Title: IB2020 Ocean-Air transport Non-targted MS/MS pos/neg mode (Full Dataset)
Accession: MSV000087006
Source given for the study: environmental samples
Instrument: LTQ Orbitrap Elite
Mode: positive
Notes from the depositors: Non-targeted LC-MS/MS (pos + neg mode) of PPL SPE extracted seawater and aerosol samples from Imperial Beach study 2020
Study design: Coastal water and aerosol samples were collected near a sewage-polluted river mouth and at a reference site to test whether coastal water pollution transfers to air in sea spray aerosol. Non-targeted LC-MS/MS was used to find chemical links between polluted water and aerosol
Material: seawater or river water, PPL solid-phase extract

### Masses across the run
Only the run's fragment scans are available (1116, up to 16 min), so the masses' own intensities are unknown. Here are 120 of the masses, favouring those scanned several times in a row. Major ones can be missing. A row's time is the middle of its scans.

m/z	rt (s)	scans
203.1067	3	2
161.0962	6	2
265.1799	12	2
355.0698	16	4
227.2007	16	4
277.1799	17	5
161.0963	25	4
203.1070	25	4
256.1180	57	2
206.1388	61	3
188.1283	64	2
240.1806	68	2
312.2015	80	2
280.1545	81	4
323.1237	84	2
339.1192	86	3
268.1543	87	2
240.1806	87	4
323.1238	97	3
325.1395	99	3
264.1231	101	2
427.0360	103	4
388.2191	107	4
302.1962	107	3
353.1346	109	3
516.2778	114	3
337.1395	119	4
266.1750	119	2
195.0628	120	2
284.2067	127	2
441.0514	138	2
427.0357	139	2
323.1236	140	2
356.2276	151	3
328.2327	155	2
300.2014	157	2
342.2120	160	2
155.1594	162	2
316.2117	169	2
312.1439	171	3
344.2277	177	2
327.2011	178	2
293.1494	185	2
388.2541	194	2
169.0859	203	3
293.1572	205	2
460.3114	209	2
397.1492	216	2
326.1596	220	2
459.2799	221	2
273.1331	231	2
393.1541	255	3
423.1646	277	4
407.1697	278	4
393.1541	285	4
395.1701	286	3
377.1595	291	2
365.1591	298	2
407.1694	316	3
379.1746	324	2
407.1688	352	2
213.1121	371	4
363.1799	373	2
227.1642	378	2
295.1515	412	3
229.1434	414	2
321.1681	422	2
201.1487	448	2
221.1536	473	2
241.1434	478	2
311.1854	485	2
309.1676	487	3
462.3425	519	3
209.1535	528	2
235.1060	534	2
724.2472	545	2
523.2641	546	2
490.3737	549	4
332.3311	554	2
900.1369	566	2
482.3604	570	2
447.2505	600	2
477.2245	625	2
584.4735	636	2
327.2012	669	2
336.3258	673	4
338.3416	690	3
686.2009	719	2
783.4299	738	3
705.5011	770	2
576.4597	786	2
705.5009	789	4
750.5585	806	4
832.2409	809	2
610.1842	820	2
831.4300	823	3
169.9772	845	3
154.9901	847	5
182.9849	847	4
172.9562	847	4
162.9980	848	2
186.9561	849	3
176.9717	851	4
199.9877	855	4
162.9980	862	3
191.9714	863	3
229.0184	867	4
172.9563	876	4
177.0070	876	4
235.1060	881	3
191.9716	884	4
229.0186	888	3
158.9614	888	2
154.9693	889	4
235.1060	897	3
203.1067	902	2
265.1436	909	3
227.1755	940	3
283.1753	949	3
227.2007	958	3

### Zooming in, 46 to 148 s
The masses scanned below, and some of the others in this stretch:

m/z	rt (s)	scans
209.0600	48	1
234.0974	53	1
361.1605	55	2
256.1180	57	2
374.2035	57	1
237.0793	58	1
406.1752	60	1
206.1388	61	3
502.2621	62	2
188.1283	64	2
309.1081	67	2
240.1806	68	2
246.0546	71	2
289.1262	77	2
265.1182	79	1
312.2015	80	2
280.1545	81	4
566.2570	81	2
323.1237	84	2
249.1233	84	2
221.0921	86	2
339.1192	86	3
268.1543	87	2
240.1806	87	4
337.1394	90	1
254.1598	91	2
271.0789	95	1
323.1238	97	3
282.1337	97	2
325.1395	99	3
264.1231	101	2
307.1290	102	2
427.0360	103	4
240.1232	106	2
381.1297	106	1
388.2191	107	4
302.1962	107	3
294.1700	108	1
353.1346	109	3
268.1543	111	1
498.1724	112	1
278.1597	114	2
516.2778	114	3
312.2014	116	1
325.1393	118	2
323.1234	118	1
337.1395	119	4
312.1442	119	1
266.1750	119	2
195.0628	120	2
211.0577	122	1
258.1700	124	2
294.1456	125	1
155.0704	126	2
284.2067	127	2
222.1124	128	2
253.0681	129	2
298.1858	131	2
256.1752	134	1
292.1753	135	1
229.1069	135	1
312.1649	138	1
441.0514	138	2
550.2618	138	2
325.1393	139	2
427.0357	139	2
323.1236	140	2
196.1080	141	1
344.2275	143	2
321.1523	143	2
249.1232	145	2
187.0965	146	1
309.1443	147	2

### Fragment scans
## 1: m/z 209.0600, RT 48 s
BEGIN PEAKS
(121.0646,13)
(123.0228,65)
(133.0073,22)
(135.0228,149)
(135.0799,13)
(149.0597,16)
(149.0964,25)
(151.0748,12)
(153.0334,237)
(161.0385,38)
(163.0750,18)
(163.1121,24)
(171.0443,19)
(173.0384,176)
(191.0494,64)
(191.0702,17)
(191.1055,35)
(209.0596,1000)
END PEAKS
Mass differences fit H2O to 191.0494, 2 H2O to 173.0384. By mass alone: 135.0799 C9H11O+.

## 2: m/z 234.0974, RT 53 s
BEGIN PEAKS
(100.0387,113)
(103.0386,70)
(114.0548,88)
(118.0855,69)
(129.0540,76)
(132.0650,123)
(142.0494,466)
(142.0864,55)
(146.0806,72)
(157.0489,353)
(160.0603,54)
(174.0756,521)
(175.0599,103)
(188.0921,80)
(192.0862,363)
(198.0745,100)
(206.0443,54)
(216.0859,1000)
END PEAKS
Mass differences fit H2O to 216.0859, 2 H2O to 198.0745, C2H2O to 192.0862, C2H4O2 to 174.0756. Ion C9H16NO6+, likely [M+H]+ of C9H15NO6; structure open. Estimated probability 0.83.

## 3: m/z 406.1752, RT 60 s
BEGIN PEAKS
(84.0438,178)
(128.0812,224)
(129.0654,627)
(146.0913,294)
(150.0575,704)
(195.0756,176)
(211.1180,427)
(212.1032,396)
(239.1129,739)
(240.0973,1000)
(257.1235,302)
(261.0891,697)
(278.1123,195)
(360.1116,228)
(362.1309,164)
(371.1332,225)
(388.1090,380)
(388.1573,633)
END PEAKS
Tentatively Gln-Gln-Met, CSCCC(NC(=O)C(CCC(N)=O)NC(=O)C(N)CCC(N)=O)C(=O)O or a related isomer (C15H27N5O6S, [M+H]+). Estimated probability 0.51. Likely class: Polypeptides.

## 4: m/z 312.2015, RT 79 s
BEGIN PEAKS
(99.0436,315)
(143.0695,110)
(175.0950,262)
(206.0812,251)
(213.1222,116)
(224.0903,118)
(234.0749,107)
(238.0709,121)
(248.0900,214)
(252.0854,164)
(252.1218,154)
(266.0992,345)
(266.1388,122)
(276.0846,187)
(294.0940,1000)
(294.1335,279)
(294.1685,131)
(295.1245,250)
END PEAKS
By mass alone: 99.0436 C5H7O2+.

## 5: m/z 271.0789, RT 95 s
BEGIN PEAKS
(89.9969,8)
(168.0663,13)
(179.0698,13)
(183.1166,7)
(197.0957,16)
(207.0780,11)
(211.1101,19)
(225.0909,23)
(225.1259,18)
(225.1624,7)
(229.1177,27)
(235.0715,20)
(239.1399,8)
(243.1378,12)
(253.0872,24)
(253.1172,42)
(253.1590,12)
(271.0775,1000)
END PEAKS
Tentative composition C10H16NaO7+. A better scan would help confirm this.

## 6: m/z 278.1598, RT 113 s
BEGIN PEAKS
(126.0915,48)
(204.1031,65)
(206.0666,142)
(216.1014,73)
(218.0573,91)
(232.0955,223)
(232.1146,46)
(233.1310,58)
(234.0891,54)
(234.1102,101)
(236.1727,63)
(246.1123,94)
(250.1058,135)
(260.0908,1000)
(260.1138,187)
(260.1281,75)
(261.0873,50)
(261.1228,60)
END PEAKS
Tentative composition C12H24NO6+. Another ion of the same compound would help confirm this.

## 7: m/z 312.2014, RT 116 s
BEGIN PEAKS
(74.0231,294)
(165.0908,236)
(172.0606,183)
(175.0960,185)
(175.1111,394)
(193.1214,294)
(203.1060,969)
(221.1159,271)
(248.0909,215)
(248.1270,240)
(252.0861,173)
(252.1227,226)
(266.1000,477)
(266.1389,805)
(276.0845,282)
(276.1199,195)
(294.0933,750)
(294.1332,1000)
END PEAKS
By mass alone: 74.0231 C2H4NO2+.

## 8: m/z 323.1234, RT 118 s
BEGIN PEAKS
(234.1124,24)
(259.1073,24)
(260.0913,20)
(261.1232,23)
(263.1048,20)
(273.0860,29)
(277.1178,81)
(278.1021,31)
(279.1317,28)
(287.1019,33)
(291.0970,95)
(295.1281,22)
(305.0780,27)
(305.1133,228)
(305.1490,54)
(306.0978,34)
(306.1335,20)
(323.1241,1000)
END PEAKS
Mass differences fit CH4O to 291.0970, 2 H2O to 287.1019, CO2 to 279.1317, CH2O2 to 277.1178. The ion is C15H19N2O6+.

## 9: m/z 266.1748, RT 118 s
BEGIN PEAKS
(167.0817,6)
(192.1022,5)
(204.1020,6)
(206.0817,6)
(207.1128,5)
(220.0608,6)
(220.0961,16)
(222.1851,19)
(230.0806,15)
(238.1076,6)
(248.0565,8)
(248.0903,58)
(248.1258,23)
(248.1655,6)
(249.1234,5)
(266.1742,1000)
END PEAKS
Mass differences fit CO2 to 222.1851. Tentative composition C15H24NO3+. A better scan would help confirm this.

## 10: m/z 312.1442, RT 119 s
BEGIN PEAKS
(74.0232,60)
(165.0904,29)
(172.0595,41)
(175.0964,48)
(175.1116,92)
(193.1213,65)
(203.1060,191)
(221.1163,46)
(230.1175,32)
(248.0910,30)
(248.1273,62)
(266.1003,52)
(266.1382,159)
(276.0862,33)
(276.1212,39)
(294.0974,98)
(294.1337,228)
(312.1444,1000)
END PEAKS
Mass differences fit 2 H2O to 276.1212, CH2O2 to 266.1382, C2H6O to 266.1003, CH2O2 + H2O to 248.1273. Ion C15H22NO6+, likely [M+H]+ of C15H21NO6; structure open. Estimated probability 0.95.
Structure candidates for C15H21NO6 [M+H]+, most likely first:
  Domoic acid, CC(=CC=CC(C)C(=O)O)C1CNC(C(=O)O)C1CC(=O)O 0.28
  none of these 0.72

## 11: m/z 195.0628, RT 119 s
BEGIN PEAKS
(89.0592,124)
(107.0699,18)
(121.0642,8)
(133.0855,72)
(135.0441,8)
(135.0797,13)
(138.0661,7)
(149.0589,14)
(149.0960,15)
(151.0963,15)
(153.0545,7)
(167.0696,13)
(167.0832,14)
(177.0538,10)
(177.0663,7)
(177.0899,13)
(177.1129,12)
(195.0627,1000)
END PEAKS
Tentative composition C8H12NaO4+. This spectrum alone may not be enough to confirm it.

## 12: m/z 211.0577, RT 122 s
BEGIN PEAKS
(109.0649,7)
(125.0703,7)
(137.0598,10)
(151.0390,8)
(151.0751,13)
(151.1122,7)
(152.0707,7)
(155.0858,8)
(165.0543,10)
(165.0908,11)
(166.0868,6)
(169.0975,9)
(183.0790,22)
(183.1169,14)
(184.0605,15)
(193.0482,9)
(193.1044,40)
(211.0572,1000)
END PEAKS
Unknown.

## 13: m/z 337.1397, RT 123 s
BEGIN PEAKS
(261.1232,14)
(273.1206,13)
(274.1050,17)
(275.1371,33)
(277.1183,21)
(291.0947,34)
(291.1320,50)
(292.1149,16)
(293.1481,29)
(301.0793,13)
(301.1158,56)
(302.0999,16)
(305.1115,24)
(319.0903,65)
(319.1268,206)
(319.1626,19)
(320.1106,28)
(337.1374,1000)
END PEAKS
Mass differences fit H2O to 319.1268, CH4O to 305.1115, CO2 to 293.1481, CH2O2 to 291.1320. Tentative composition C16H21N2O6+. Estimated probability 0.85.

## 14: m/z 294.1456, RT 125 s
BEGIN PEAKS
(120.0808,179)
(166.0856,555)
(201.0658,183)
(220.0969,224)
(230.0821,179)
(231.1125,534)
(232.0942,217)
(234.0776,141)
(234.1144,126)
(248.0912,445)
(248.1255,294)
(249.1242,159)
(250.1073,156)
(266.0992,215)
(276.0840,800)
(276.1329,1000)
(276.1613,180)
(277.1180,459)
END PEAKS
Mass differences fit NH3 to 277.1180, H2O to 276.1329, CH3NO to 249.1242. By mass alone: 166.0856 C9H12NO2+.

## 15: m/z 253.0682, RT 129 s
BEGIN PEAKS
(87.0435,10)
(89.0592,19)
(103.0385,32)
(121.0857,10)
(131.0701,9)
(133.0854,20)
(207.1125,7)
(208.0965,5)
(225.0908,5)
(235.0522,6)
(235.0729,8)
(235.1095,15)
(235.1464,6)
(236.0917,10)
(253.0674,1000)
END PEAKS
Tentative composition C10H14NaO6+. A better scan would help confirm this. Estimated probability 0.84.

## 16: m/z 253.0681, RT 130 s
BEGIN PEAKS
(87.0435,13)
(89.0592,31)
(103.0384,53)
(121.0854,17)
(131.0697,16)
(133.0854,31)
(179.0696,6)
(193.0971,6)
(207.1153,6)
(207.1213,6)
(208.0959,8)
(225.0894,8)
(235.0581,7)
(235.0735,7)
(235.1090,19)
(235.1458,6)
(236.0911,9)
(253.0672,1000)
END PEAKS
Tentative composition C10H14NaO6+. A better scan would help confirm this. Estimated probability 0.84.

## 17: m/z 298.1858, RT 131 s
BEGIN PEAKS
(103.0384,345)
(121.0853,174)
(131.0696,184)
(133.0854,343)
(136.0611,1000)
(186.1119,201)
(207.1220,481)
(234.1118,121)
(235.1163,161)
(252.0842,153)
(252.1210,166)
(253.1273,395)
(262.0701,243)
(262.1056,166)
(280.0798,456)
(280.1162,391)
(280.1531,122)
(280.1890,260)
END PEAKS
Mass differences fit C2H7N to 253.1273, C3H9NO2 to 207.1220. The ion is C12H28NO7+. A better scan would help confirm this.

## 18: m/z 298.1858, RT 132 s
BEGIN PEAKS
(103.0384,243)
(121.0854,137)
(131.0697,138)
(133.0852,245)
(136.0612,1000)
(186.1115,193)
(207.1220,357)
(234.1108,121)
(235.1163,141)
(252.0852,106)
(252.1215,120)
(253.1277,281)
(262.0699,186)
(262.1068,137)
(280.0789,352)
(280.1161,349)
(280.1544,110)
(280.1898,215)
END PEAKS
Mass differences fit C2H7N to 253.1277, C3H9NO2 to 207.1220. The ion is C12H28NO7+. A better scan would help confirm this.

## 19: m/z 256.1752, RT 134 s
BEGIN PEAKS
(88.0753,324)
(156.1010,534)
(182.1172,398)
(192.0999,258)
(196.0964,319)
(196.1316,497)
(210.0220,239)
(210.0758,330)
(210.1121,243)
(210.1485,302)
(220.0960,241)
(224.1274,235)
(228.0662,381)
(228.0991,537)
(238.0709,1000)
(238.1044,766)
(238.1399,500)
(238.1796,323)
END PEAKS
Tentative composition C10H26NO6+. Another ion of the same compound would help confirm this.

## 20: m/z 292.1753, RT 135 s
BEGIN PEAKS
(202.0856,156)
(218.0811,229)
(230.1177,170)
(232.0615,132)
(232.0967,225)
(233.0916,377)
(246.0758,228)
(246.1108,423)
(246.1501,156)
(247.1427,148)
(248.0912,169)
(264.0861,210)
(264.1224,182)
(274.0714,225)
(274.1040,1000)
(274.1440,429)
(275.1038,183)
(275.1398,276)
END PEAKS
Tentative composition C13H26NO6+. Another ion of the same compound would help confirm this.

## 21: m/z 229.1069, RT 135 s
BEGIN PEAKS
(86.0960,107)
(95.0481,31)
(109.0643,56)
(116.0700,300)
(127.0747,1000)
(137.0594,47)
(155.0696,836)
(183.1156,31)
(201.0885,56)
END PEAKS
By mass alone: 155.0696 C8H11O3+, 127.0747 C7H11O2+, 109.0643 C7H9O+, 86.0960 C5H12N+.

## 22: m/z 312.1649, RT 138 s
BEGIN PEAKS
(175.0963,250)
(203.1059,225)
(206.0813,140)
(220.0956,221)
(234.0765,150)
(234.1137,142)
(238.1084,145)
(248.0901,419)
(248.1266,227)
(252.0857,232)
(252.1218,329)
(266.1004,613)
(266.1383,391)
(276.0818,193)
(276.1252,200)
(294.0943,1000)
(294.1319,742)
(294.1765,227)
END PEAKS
Tentative composition C12H26NO8+. A better scan would help confirm this.

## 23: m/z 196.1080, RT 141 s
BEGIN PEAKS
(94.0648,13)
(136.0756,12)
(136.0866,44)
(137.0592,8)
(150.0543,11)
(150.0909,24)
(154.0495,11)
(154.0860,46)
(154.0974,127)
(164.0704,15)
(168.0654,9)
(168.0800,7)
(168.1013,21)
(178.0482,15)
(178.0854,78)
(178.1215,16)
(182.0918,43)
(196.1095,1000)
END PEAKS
Mass differences fit C2H2O to 154.0974, C2H4O2 to 136.0866. By mass alone: 168.1013 C9H14NO2+, 154.0860 C8H12NO2+, 150.0909 C9H12NO+, 136.0866 C7H10N3+, 94.0648 C6H8N+.

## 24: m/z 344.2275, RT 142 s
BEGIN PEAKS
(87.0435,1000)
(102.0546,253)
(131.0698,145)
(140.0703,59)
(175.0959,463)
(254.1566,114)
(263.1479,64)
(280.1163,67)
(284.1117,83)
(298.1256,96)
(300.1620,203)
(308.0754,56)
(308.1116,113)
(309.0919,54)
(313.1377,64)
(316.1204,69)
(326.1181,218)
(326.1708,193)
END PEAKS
Tentative composition C14H34NO8+. Estimated probability 0.50.

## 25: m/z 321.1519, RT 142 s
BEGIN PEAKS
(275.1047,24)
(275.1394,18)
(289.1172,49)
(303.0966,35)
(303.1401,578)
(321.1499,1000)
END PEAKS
Mass differences fit H2O to 303.1401. Candidate ion formulas, none certain: C18H25O3S+, score 0.52. The first would be C18H24O3S as [M+H]+.

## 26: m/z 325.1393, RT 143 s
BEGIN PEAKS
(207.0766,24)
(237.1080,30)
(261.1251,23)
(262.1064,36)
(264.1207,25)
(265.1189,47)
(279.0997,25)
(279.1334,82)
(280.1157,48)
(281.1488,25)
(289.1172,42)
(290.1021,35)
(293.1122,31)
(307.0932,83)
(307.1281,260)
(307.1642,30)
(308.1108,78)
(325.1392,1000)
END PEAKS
Mass differences fit NH3 to 308.1108, H2O to 307.1281, CH3NO to 280.1157, CH2O2 to 279.1334. Ion C15H21N2O6+, likely [M+H]+ of C15H20N2O6; structure open. Estimated probability 0.79.

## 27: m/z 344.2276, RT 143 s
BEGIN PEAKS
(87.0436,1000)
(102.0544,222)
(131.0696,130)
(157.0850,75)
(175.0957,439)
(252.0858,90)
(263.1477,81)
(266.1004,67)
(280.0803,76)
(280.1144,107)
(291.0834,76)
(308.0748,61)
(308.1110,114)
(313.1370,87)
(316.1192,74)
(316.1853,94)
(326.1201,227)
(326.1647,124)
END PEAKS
Tentative composition C14H34NO8+. Estimated probability 0.50.

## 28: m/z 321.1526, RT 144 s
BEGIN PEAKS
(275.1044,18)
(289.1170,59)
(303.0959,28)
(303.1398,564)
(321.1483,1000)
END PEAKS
Mass differences fit H2O to 303.1398. Tentative composition C17H22NO5+. The selected precursor is its M+1 isotope peak.

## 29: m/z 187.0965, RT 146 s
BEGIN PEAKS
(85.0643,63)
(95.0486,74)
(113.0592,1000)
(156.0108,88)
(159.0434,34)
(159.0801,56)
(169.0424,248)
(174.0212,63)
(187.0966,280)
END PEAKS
Tentative composition C9H15O4+. Estimated probability 0.89.

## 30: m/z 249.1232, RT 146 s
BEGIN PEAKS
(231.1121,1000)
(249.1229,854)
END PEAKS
Mass differences fit H2O to 231.1121. Ion C13H17N2O3+, likely [M+H]+ of C13H16N2O3; structure open. A better scan would help confirm this. Estimated probability 0.86.
Structure candidates for C13H16N2O3 [M+H]+, most likely first:
  COc1ccc(C(O)c2nccn2C)cc1OC 0.09
  (2,4-dimethoxyphenyl)-(1-methylimidazol-2-yl)methanol, COc1ccc(C(O)c2nccn2C)c(OC)c1 0.03
  none of these 0.88

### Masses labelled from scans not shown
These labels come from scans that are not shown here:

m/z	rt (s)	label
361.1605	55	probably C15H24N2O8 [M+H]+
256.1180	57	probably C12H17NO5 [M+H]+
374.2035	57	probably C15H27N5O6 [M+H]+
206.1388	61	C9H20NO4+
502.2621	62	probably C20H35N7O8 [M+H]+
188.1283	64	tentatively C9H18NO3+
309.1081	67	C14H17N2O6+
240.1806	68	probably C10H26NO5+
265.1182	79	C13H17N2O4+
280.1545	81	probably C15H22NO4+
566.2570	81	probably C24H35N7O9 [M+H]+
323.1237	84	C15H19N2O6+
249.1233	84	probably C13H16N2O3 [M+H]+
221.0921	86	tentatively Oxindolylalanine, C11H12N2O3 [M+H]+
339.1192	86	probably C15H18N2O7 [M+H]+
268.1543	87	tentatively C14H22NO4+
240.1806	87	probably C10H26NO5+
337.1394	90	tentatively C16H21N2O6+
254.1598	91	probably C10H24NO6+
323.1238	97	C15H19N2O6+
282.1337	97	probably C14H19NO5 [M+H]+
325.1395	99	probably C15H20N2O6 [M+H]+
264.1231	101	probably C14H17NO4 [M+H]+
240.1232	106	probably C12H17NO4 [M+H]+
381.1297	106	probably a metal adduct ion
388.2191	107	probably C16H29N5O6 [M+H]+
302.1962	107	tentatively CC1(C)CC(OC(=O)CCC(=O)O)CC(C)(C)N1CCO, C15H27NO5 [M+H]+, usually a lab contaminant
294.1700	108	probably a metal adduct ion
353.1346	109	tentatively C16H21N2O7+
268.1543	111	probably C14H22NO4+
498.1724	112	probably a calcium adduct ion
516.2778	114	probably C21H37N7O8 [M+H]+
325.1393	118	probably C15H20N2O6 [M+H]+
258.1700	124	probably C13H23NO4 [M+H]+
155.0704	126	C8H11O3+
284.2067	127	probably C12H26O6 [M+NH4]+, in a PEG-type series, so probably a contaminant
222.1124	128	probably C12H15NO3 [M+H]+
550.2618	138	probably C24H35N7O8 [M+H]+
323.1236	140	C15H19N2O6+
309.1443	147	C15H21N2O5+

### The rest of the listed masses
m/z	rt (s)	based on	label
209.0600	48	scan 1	unassigned
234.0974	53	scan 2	probably C9H15NO6 [M+H]+
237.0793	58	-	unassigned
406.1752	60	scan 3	tentatively Gln-Gln-Met or an isomer, C15H27N5O6S [M+H]+
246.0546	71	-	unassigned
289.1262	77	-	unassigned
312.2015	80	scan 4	unassigned
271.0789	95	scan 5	tentatively C10H16NaO7+
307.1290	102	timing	probably [M+H-H2O]+ of the molecule that gives 325.1395 (C15H20N2O6)
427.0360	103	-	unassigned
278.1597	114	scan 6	tentatively C12H24NO6+
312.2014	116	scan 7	unassigned
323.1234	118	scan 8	probably C15H19N2O6+
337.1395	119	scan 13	tentatively C16H21N2O6+
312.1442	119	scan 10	probably C15H21NO6 [M+H]+
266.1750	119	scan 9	tentatively C15H24NO3+
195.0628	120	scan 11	tentatively C8H12NaO4+
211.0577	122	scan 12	unassigned
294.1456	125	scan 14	unassigned
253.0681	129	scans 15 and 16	tentatively C10H14NaO6+
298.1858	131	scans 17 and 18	probably C12H28NO7+
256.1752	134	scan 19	tentatively C10H26NO6+, in a PEG-type series, so probably a contaminant
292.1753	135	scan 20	tentatively C13H26NO6+
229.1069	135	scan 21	unassigned
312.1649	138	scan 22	tentatively C12H26NO8+
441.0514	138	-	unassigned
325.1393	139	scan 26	probably C15H20N2O6 [M+H]+
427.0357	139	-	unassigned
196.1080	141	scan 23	unassigned
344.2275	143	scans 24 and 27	tentatively C14H34NO8+, in a PEG-type series, so probably a contaminant
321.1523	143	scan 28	perhaps an isotope peak of C17H22NO5+
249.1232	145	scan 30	probably C13H16N2O3 [M+H]+
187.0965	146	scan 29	tentatively C9H15O4+

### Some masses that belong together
- At 99 s, 2 masses probably come from one molecule, C15H20N2O6: 325.1395 [M+H]+ and 307.1290 [M+H-H2O]+.